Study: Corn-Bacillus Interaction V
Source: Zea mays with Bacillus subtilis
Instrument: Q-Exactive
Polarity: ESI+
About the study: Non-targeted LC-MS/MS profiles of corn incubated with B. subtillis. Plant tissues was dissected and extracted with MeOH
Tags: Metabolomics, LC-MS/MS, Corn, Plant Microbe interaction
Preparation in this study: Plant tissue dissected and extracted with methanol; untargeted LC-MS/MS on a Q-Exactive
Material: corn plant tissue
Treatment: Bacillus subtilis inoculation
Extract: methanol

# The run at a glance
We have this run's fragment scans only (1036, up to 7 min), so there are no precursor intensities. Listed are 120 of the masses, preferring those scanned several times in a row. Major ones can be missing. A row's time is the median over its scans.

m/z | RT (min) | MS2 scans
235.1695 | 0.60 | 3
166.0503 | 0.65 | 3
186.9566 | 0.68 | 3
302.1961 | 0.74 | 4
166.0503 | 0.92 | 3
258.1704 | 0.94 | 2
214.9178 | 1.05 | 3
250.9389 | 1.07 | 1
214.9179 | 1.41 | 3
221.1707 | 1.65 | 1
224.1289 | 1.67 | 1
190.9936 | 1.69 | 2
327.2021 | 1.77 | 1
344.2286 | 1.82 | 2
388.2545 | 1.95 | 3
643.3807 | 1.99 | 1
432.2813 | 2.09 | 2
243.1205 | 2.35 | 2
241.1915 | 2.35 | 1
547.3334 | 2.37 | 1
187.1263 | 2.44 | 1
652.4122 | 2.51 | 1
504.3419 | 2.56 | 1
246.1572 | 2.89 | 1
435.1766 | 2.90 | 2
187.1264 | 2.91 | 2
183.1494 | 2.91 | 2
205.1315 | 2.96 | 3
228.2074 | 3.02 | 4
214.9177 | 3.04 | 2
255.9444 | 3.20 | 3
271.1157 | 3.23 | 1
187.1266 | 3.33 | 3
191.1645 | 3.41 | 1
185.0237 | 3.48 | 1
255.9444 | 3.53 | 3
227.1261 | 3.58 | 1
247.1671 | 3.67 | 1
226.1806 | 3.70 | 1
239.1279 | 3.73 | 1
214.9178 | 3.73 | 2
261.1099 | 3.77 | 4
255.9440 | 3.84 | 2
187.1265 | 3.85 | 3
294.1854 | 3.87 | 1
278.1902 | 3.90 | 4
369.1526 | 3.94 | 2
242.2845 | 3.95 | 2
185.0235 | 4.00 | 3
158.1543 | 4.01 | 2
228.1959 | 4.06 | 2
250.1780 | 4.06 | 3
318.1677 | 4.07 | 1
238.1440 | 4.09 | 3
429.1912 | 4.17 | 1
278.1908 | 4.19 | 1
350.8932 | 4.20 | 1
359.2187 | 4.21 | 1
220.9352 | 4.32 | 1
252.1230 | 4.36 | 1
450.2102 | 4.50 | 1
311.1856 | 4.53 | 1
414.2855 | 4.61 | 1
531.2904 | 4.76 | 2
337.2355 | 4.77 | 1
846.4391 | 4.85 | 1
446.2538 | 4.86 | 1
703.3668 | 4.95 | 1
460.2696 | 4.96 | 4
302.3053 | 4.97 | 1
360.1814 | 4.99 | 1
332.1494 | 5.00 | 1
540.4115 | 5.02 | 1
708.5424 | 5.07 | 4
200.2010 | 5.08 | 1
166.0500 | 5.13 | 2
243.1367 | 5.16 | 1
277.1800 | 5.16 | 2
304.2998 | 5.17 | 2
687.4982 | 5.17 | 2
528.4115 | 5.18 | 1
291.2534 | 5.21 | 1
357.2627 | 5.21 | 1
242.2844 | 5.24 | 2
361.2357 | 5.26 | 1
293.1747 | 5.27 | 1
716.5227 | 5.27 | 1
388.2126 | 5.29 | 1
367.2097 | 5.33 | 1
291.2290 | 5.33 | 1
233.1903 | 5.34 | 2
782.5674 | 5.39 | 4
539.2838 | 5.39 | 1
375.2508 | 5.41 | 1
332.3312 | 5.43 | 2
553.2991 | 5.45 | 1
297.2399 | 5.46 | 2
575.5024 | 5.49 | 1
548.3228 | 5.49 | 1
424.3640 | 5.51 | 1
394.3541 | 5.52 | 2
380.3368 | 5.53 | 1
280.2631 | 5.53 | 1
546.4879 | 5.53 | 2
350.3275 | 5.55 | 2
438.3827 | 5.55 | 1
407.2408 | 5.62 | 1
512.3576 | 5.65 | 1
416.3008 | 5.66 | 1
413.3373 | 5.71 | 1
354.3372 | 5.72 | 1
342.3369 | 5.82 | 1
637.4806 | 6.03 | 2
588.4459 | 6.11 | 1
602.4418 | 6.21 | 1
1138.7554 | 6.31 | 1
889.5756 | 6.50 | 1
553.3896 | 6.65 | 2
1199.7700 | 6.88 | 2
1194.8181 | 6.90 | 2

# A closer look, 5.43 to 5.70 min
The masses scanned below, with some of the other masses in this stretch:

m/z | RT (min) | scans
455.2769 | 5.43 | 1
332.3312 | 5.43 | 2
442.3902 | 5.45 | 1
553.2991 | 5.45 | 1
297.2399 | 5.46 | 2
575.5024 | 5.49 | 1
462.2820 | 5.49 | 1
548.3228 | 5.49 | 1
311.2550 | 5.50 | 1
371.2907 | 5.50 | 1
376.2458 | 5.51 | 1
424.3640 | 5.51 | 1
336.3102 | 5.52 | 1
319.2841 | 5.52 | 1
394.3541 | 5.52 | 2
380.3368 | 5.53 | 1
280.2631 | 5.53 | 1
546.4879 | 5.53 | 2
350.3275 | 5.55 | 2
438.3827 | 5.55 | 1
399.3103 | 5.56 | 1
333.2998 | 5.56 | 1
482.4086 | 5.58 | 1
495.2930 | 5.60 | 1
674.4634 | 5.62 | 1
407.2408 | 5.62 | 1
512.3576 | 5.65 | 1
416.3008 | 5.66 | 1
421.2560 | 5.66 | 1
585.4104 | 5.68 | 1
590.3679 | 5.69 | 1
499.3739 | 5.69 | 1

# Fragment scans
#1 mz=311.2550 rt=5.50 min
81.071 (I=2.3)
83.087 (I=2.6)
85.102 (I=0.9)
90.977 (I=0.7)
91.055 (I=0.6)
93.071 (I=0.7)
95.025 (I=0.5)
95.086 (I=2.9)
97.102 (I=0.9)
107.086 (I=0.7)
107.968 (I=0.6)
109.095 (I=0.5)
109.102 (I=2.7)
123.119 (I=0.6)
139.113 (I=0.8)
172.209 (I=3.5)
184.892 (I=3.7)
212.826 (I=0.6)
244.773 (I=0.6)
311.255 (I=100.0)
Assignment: No confident formula. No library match.

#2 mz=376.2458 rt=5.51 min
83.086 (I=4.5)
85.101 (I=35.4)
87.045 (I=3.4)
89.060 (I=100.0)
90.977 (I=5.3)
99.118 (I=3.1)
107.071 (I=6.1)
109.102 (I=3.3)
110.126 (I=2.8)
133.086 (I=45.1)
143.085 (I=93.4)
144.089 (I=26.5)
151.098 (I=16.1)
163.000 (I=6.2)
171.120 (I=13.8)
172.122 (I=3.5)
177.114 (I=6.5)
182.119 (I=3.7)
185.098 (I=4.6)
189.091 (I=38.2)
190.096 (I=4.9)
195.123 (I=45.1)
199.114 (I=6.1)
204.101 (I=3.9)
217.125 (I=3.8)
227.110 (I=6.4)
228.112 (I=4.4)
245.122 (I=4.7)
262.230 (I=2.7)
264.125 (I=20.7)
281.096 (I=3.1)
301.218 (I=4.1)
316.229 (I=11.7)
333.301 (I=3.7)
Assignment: No confident formula. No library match.

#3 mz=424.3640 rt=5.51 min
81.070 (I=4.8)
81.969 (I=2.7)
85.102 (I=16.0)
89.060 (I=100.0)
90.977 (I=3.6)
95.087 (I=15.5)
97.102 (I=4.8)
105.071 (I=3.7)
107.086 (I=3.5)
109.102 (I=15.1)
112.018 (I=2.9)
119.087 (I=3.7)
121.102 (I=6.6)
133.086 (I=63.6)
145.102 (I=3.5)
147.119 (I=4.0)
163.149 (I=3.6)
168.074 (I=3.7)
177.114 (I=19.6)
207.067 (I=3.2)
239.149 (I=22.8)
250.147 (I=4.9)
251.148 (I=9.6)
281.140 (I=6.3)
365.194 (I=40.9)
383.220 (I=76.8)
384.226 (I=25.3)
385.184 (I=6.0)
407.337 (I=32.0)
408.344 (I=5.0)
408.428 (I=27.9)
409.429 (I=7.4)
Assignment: [M+NH4]+ of C22H46O6; a weak lead is Laureth-5, CCCCCCCCCCCCOCCOCCOCCOCCOCCO or something close to it. (p = 0.62). Class: Organooxygen compounds. A better scan would help confirm this.
Assigned peaks: 407.337 = C22H47O6+ (NH3 lost); 239.149 = C10H23O6+; 121.102 = C9H13+; 97.102 = C7H13+; 95.087 = C7H11+; 85.102 = C6H13+; 81.070 = C6H9+

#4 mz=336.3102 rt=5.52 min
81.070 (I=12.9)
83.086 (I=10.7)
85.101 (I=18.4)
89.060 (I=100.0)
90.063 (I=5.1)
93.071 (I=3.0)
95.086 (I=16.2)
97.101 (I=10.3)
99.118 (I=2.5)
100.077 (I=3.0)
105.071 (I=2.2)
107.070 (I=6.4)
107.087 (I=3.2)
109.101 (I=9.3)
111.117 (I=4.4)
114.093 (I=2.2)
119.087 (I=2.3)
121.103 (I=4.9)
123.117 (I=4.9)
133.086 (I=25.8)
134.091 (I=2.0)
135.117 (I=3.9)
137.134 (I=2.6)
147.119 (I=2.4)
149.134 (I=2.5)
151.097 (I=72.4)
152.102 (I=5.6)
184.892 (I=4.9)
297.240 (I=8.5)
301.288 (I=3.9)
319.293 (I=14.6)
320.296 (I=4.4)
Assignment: [M+NH4]+ of C18H38O4; probably Triethylene Glycol Monododecyl Ether, CCCCCCCCCCCCOCCOCCOCCO or a near isomer. (p = 0.78).
Assigned peaks: 151.097 = C6H15O4+; 123.117 = C9H15+; 111.117 = C8H15+; 109.101 = C8H13+; 107.070 = C4H11O3+; 97.101 = C7H13+; 95.086 = C7H11+; 85.101 = C6H13+; 83.086 = C6H11+; 81.070 = C6H9+

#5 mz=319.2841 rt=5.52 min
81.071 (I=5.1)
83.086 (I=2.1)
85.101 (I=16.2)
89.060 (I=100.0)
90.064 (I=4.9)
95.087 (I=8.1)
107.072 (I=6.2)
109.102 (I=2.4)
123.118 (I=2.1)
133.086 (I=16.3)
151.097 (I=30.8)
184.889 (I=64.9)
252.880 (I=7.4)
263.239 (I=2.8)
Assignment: Appears at about the same time as scan 4, and together they fit one molecule, C18H38O4, as [M+NH4]+ there and [M+H]+ here. [M+H]+ of C18H38O4; a weak lead is Triethylene Glycol Monododecyl Ether, CCCCCCCCCCCCOCCOCCOCCO or something close to it. (p = 0.69).
Assigned peaks: 151.097 = C6H15O4+; 95.087 = C7H11+; 85.101 = C6H13+; 81.071 = C6H9+

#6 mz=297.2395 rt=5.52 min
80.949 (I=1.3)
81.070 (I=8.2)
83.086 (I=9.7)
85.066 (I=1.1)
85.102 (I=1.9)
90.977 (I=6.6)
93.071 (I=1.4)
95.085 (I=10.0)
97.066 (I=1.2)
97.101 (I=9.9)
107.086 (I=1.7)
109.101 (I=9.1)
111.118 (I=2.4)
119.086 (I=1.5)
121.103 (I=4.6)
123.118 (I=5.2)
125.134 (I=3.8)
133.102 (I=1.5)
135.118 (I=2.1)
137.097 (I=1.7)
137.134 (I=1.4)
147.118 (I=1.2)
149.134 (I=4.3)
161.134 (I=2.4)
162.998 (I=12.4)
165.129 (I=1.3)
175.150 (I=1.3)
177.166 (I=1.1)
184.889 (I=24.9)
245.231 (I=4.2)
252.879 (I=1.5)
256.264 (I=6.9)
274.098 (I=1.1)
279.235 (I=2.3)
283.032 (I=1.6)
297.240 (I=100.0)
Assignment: No confident formula. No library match.

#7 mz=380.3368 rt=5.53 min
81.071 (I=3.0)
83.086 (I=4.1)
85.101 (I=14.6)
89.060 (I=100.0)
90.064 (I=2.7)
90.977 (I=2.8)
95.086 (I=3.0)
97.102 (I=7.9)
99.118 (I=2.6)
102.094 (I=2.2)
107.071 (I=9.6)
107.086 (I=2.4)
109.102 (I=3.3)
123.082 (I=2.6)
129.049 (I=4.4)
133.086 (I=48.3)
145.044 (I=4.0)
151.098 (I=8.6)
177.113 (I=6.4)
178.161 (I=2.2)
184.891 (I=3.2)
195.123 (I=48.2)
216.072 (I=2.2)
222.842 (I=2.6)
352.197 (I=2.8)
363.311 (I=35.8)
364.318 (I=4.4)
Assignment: [M+NH4]+ of C20H42O5; probably 3,6,9,12-Tetraoxatetracosan-1-ol, CCCCCCCCCCCCOCCOCCOCCOCCO or a near isomer. (p = 0.81). Class: Organooxygen compounds.
Assigned peaks: 363.311 = C20H43O5+ (NH3 lost); 195.123 = C8H19O5+; 97.102 = C7H13+; 85.101 = C6H13+; 83.086 = C6H11+

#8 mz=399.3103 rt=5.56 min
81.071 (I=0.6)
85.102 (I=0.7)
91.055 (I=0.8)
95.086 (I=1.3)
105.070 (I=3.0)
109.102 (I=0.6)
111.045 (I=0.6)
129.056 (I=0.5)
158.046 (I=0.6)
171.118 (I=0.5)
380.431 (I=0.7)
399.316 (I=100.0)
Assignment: No confident formula. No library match.

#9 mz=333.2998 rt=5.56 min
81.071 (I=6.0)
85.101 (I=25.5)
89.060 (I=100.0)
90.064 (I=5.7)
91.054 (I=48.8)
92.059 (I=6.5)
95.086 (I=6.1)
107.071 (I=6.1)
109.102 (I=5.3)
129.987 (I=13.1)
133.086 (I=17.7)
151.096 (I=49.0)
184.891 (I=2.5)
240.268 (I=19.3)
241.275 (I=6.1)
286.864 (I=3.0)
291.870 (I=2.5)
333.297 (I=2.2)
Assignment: [M+H]+ of C19H40O4; a weak lead is 2-[2-(2-tridecoxyethoxy)ethoxy]ethanol, CCCCCCCCCCCCCOCCOCCOCCO or something close to it. (p = 0.61). Class: Organooxygen compounds.
Assigned peaks: 333.297 = C19H41O4+ (precursor); 151.096 = C6H15O4+; 109.102 = C8H13+; 95.086 = C7H11+; 91.054 = C7H7+; 85.101 = C6H13+; 81.071 = C6H9+

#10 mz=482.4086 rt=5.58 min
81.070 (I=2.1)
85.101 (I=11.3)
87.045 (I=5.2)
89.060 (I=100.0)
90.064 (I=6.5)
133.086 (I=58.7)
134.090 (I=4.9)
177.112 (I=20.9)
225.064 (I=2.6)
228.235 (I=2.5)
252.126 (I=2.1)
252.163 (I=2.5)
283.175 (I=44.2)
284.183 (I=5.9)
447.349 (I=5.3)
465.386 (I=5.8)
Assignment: Ion C25H56NO7+, likely [M+NH4]+ of C25H52O7; structure open. (p = 0.86). Class: Organooxygen compounds.
Assigned peaks: 283.175 = C12H27O7+; 87.045 = C4H7O2+; 85.101 = C6H13+
Chance of each structure for C25H52O7 [M+NH4]+: CCCCCCCCCCCCCOCCOCCOCCOCCOCCOCCO 0.27; CCCCCCCCCCCC(C)OCCOCCOCCOCCOCCOCCO (in silico) 0.08; none of these 0.65

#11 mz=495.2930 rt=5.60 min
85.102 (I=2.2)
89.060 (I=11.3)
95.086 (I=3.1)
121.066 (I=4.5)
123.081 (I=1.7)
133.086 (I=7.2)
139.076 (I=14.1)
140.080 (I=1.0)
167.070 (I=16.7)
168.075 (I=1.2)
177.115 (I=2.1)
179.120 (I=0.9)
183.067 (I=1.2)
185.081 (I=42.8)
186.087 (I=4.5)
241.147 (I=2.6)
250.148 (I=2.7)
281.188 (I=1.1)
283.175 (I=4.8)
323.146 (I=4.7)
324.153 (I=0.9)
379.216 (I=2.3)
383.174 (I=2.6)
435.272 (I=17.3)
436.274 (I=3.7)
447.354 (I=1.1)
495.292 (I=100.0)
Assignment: Ion C25H44NaO8+, likely [M+Na]+ of C25H44O8; structure open. (p = 0.72).
Assigned peaks: 495.292 = C25H44NaO8+ (precursor); 435.272 = C23H40NaO6+ (C2H4O2 lost); 323.146 = C15H24NaO6+; 283.175 = C12H27O7+; 185.081 = C9H13O4+; 167.070 = C9H11O3+; 139.076 = C8H11O2+; 133.086 = C6H13O3+; 95.086 = C7H11+; 89.060 = C4H9O2+; 85.102 = C6H13+

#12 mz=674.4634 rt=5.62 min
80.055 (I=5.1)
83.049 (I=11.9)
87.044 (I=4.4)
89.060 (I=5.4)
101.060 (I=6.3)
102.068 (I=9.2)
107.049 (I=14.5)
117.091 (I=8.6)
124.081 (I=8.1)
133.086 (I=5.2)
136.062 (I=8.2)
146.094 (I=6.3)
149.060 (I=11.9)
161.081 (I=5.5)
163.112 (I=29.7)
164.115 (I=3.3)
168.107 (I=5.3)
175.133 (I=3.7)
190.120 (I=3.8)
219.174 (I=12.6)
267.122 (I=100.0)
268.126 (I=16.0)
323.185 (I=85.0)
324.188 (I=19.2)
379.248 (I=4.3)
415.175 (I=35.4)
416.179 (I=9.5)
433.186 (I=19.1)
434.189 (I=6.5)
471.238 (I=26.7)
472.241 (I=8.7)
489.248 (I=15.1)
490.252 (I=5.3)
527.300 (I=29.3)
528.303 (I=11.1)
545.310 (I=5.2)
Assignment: [M+NH4]+ of C39H60O8, probably CC(C)(C)c1cc(CCC(=O)OCC(CO)(CO)COC(=O)CCc2cc(C(C)(C)C)c(O)c(C(C)(C)C)c2)cc(C(C)(C)C)c1O. (p = 0.75).
Assigned peaks: 545.310 = C31H45O8+; 489.248 = C27H37O8+; 433.186 = C23H29O8+; 379.248 = C22H35O5+; 323.185 = C18H27O5+; 267.122 = C14H19O5+; 219.174 = C15H23O+ from *Cc1cc(C(C)(C)C)c(O)c(C(C)(C)C)c1; 163.112 = C11H15O+; 161.081 = C7H13O4+; 149.060 = C9H9O2+; 117.091 = C6H13O2+; 107.049 = C7H7O+ hydroxybenzyl; 101.060 = C5H9O2+; 87.044 = C4H7O2+; 83.049 = C5H7O+
Chance of each structure for C39H60O8 [M+NH4]+: CC(C)(C)c1cc(CCC(=O)OCC(CO)(CO)COC(=O)CCc2cc(C(C)(C)C)c(O)c(C(C)(C)C)c2)cc(C(C)(C)C)c1O 0.75; none of these 0.25

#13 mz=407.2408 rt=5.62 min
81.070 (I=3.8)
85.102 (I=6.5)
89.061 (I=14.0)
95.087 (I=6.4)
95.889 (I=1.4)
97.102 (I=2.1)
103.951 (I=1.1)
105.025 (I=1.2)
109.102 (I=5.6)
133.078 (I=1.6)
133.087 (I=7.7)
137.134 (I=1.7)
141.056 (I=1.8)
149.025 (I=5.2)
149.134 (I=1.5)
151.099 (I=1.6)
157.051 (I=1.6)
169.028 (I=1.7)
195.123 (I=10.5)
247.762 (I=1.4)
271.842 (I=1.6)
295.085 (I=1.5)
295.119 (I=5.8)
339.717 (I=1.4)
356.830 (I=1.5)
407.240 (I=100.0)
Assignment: No confident formula. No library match.

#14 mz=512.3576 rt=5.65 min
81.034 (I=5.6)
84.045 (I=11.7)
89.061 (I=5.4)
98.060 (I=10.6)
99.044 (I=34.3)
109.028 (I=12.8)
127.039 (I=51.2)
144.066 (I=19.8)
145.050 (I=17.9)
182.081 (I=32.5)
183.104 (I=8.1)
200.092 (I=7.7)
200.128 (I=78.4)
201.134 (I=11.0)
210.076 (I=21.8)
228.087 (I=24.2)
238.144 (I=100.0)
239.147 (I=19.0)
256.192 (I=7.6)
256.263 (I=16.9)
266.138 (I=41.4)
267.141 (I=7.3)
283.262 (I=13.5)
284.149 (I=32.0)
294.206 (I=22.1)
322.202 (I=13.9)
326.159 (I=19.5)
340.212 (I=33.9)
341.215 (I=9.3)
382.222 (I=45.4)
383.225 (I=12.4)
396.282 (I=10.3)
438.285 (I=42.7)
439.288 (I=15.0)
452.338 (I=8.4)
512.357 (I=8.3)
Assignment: Ion formula probably C28H50NO7+. (p = 0.64).
Assigned peaks: 512.357 = C28H50NO7+ (precursor); 452.338 = C26H46NO5+ (C2H4O2 lost); 438.285 = C24H40NO6+ (C4H10O lost); 382.222 = C20H32NO6+; 340.212 = C18H30NO5+; 326.159 = C16H24NO6+; 322.202 = C18H28NO4+; 294.206 = C17H28NO3+; 284.149 = C14H22NO5+; 283.262 = C18H35O2+; 266.138 = C14H20NO4+; 256.263 = C16H34NO+; 256.192 = C14H26NO3+; 238.144 = C13H20NO3+; 228.087 = C10H14NO5+; 210.076 = C10H12NO4+; 200.128 = C10H18NO3+; 200.092 = C9H14NO4+; 182.081 = C9H12NO3+; 145.050 = C6H9O4+; 144.066 = C6H10NO3+; 127.039 = C6H7O3+; 109.028 = C6H5O2+; 99.044 = C5H7O2+; 98.060 = C5H8NO+; 84.045 = C4H6NO+; 81.034 = C5H5O+

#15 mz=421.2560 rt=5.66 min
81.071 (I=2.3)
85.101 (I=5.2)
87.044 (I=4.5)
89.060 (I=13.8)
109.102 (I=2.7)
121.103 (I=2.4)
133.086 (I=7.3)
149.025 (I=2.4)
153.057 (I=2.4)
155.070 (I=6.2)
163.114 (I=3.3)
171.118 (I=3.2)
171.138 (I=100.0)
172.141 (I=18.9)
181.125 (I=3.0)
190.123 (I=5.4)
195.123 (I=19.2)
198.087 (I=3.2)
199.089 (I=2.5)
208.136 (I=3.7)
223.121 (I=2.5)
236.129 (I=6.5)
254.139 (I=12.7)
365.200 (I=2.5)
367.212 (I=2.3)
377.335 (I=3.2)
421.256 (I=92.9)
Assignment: Ion C22H38NaO6+, likely [M+Na]+ of C22H38O6; structure open. This ion alone may not settle the call. (p = 0.90).
Assigned peaks: 421.256 = C22H38NaO6+ (precursor); 195.123 = C8H19O5+; 171.138 = C10H19O2+; 155.070 = C8H11O3+; 87.044 = C4H7O2+; 85.101 = C6H13+

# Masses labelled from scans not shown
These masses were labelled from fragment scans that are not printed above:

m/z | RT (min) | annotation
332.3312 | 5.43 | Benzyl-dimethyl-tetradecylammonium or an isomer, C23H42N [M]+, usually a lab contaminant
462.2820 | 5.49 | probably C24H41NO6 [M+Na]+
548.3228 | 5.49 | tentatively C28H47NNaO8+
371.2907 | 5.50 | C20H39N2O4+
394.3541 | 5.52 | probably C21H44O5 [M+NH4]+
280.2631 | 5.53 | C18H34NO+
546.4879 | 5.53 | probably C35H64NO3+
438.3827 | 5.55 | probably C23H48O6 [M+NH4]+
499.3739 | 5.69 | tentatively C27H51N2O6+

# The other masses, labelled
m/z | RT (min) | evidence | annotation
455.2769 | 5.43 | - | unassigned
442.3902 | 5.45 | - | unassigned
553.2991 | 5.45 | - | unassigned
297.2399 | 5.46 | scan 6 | unassigned
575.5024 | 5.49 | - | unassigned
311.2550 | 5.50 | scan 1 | unassigned
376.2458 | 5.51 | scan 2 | unassigned
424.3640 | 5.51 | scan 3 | tentatively Laureth-5 or an isomer, C22H46O6 [M+NH4]+, usually a lab contaminant
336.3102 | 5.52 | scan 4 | likely Triethylene Glycol Monododecyl Ether or an isomer, C18H38O4 [M+NH4]+, usually a lab contaminant
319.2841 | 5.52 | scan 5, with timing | probably [M+H]+ of the molecule that gives 336.3102 (likely Triethylene Glycol Monododecyl Ether or an isomer), usually a lab contaminant
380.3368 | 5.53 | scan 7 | likely 3,6,9,12-Tetraoxatetracosan-1-ol or an isomer, C20H42O5 [M+NH4]+, usually a lab contaminant
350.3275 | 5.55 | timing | probably [M+NH4]+ of the molecule that gives 333.2998 (tentatively 2-[2-(2-tridecoxyethoxy)ethoxy]ethanol or an isomer), usually a lab contaminant
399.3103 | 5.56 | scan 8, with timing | probably [M+Na]+ of the molecule that gives 394.3541 (C21H44O5)
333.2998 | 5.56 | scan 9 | tentatively 2-[2-(2-tridecoxyethoxy)ethoxy]ethanol or an isomer, C19H40O4 [M+H]+, usually a lab contaminant
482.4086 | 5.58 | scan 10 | probably C25H52O7 [M+NH4]+
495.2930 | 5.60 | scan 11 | probably C25H44O8 [M+Na]+
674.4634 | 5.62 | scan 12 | likely CC(C)(C)c1cc(CCC(=O)OCC(CO)(CO)COC(=O)CCc2cc(C(C)(C)C)c(O)c(C(C)(C)C)c2)cc(C(C)(C)C)c1O, C39H60O8 [M+NH4]+, usually a lab contaminant
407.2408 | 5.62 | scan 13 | unassigned
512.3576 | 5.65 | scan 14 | tentatively C28H50NO7+
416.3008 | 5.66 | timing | probably [M+NH4]+ of the molecule that gives 421.2560 (C22H38O6)
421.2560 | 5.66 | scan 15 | probably C22H38O6 [M+Na]+
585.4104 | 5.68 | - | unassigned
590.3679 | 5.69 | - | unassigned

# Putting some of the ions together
- At 5.52 min, 2 masses probably come from one molecule, likely Triethylene Glycol Monododecyl Ether or an isomer (C18H38O4), usually a lab contaminant: 336.3102 [M+NH4]+ and 319.2841 [M+H]+.
- At 5.52 min, 2 masses probably come from one molecule, C21H44O5: 394.3541 [M+NH4]+ and 399.3103 [M+Na]+.
- At 5.56 min, 2 masses probably come from one molecule, tentatively 2-[2-(2-tridecoxyethoxy)ethoxy]ethanol or an isomer (C19H40O4), usually a lab contaminant: 333.2998 [M+H]+ and 350.3275 [M+NH4]+.
- At 5.66 min, 2 masses probably come from one molecule, C22H38O6: 421.2560 [M+Na]+ and 416.3008 [M+NH4]+.